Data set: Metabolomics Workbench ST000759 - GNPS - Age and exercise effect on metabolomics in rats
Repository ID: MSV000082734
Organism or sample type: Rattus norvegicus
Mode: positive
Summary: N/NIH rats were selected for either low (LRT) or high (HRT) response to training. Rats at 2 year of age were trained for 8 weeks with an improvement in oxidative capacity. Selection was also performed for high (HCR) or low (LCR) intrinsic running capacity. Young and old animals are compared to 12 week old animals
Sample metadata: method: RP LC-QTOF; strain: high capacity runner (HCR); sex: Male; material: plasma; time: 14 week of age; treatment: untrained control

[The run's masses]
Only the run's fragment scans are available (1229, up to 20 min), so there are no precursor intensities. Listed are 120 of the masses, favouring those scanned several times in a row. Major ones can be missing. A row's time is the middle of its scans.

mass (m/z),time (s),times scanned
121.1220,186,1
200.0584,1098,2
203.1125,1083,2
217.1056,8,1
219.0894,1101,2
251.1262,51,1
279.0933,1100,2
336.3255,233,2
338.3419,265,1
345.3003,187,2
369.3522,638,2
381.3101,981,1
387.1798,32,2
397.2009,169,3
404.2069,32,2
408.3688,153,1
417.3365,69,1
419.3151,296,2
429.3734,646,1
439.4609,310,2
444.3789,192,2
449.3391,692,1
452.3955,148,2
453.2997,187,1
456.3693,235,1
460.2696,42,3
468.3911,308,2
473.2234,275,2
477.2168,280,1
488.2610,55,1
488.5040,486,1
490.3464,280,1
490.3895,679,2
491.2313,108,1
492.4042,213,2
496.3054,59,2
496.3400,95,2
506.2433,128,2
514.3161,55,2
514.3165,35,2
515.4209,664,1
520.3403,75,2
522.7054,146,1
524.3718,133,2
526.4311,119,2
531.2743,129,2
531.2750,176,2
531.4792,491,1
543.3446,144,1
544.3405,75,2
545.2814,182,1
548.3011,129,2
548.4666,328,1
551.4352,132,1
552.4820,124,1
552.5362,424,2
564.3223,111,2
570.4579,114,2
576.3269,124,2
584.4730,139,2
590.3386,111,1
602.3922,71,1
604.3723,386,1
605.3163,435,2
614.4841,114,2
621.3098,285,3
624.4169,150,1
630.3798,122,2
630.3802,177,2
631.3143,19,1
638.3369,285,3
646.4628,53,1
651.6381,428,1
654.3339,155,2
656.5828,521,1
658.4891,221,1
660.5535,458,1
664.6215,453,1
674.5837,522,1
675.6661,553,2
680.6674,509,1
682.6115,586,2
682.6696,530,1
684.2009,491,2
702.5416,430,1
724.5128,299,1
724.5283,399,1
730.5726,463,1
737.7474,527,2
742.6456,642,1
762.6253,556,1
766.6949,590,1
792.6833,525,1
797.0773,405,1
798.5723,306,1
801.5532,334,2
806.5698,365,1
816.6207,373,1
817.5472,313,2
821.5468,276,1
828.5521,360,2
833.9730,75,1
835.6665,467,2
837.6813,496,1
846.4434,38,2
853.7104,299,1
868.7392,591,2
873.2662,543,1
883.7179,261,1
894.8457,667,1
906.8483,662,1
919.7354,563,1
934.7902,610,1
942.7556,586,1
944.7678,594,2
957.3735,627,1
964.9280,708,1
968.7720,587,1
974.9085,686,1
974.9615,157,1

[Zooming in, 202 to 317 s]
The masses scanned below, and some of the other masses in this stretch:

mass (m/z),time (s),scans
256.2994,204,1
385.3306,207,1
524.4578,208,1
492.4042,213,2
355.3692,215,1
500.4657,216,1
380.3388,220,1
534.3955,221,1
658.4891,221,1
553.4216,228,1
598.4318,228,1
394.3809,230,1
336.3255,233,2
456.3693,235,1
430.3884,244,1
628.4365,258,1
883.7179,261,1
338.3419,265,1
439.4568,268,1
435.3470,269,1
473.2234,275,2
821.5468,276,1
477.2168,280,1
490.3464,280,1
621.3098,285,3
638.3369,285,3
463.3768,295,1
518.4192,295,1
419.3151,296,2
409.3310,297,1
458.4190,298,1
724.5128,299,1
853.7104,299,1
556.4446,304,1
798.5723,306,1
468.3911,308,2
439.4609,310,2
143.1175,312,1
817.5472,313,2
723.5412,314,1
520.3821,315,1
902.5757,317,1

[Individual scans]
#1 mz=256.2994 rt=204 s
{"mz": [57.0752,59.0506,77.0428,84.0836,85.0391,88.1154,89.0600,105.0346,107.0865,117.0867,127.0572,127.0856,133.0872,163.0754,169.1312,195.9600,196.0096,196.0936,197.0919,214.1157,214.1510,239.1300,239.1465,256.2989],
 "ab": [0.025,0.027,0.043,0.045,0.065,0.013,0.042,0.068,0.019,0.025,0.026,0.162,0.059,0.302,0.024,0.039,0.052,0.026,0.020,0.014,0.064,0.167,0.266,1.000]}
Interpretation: No confident match or formula.

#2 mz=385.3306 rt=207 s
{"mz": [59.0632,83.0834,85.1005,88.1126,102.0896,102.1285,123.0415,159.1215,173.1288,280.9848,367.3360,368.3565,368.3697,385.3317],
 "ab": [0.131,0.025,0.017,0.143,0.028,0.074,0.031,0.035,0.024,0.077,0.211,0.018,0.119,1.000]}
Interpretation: Ion formula probably C23H45O4+. This ion alone may not settle the call.

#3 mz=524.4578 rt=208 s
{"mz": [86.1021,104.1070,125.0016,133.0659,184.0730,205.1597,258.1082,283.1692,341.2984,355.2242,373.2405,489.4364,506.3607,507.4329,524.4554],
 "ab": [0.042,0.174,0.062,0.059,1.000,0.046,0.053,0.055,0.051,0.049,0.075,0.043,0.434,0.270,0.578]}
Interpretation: Losses from the precursor: NH3 to 507.4329. Low-mass fragments fit 104.1070 C5H14NO+. Possible markers: 104.1070 (choline).

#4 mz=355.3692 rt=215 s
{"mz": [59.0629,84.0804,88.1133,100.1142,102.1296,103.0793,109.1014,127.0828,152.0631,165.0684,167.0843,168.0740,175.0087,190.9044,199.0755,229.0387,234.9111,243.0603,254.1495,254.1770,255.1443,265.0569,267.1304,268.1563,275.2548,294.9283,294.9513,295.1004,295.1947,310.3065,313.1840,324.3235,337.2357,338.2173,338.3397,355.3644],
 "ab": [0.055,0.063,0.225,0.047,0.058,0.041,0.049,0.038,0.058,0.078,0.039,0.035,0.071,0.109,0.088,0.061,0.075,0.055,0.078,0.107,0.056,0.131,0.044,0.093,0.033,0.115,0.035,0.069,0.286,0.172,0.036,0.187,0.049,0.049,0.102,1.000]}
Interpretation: Low-mass fragments fit 109.1014 C8H13+, 84.0804 C5H10N+. Possible markers: 84.0804 (lysine or pipecolate immonium).

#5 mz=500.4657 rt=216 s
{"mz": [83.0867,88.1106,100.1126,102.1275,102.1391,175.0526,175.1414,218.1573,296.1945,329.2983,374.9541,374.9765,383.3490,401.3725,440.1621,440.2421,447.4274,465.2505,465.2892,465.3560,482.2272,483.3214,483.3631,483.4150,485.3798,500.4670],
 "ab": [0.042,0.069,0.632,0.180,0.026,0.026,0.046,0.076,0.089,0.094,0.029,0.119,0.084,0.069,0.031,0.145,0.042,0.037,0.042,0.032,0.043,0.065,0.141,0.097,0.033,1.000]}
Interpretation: Low-mass fragments fit 102.1275 C6H16N+, 100.1126 C6H14N+.

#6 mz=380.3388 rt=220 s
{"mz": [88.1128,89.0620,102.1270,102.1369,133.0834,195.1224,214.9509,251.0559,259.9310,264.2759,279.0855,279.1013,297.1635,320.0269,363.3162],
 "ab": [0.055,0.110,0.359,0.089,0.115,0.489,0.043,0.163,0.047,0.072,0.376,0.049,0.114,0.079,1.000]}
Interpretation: Low-mass fragments fit 102.1270 C6H16N+, 88.1128 C5H14N+.

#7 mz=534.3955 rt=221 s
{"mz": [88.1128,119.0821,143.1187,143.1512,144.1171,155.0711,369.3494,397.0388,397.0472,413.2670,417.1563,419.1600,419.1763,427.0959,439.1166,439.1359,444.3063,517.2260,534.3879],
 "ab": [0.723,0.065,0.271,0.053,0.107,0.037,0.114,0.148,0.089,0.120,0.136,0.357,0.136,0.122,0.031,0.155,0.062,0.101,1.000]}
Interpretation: Low-mass fragments fit 155.0711 C8H11O3+, 143.1187 C7H15N2O+, 88.1128 C5H14N+.

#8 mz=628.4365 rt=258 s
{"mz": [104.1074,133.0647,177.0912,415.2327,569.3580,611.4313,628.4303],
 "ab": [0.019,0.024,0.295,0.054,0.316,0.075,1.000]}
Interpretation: Probably LPC 24:1, C32H64NO7P, as [M+Na]+.

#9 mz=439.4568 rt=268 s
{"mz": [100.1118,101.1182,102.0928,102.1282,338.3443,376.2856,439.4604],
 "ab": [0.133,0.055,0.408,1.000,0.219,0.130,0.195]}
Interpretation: Low-mass fragments fit 102.1282 C6H16N+, 100.1118 C6H14N+.

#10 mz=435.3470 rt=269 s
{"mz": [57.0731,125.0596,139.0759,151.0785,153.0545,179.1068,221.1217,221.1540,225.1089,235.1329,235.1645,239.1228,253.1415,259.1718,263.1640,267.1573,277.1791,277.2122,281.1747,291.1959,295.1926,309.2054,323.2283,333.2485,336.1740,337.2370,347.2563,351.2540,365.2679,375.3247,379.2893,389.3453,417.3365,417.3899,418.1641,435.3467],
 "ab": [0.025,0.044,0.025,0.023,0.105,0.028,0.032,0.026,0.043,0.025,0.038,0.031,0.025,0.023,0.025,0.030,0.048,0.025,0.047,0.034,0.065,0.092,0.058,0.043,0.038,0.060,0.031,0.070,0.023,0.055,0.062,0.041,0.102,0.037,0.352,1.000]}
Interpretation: Ion formula probably C27H47O4+. A better scan would help confirm this.

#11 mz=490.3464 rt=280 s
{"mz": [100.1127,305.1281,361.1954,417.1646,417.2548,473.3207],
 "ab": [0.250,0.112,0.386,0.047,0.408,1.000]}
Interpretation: Ion formula probably C29H49NO3P+.

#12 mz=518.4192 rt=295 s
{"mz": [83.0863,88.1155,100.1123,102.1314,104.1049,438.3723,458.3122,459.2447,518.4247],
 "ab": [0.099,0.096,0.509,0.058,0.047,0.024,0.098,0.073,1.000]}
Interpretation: Candidate ion formulas, none certain: C32H56NO4+, score 0.28. Low-mass fragments fit 100.1123 C6H14N+, 83.0863 C6H11+.

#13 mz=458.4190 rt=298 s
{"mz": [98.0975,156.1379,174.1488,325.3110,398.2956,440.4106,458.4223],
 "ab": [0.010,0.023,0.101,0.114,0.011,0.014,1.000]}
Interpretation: Likely formula C27H55NO4 ([M+H]+, ion C27H56NO4+). Class: Fatty Acyls. A better scan would help confirm this.

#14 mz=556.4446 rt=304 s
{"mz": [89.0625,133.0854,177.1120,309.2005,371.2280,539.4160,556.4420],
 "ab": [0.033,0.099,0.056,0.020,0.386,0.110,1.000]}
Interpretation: [M+NH4]+ of C28H58O9; probably Octaethylene glycol monododecyl ether, CCCCCCCCCCCCOCCOCCOCCOCCOCCOCCOCCOCCO or a near isomer. Class: Organooxygen compounds.

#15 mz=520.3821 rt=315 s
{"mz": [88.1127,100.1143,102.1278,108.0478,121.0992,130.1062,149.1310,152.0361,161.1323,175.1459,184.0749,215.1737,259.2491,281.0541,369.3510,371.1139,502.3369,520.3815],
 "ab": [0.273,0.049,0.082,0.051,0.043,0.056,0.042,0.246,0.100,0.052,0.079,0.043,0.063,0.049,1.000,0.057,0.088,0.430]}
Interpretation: Low-mass fragments fit 161.1323 C12H17+, 102.1278 C6H16N+, 88.1127 C5H14N+.

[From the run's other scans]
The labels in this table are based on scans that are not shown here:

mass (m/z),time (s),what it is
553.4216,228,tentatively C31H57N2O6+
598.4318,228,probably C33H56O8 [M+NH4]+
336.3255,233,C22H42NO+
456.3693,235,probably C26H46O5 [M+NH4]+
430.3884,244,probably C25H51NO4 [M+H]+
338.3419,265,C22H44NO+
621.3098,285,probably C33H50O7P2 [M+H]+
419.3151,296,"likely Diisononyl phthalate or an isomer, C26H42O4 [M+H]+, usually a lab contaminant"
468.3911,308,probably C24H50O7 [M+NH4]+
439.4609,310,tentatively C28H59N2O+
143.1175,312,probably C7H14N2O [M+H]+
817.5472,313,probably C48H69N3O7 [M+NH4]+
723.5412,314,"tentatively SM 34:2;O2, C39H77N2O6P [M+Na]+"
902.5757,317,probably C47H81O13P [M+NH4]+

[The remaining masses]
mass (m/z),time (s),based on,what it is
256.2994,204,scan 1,unlabelled
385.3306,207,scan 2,tentatively C23H45O4+
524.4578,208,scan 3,unlabelled
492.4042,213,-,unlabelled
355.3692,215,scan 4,unlabelled
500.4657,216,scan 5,unlabelled
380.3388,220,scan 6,unlabelled
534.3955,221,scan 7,unlabelled
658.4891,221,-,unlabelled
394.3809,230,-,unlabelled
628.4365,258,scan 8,"likely LPC 24:1, C32H64NO7P [M+Na]+"
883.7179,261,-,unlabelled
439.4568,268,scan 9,unlabelled
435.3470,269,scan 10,tentatively C27H47O4+
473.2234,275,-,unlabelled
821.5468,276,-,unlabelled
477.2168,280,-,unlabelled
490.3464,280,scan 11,tentatively C29H49NO3P+
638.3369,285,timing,probably [M+NH4]+ of the molecule that gives 621.3098 (C33H50O7P2)
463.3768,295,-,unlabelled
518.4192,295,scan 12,unlabelled
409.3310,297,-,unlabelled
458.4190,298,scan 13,probably C27H55NO4 [M+H]+
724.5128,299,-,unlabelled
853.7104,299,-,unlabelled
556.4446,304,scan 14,"likely Octaethylene glycol monododecyl ether or an isomer, C28H58O9 [M+NH4]+, usually a lab contaminant"
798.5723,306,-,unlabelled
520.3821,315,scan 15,unlabelled

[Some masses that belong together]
- At 285 s, 2 masses probably come from one molecule, C33H50O7P2: 621.3098 [M+H]+ and 638.3369 [M+NH4]+.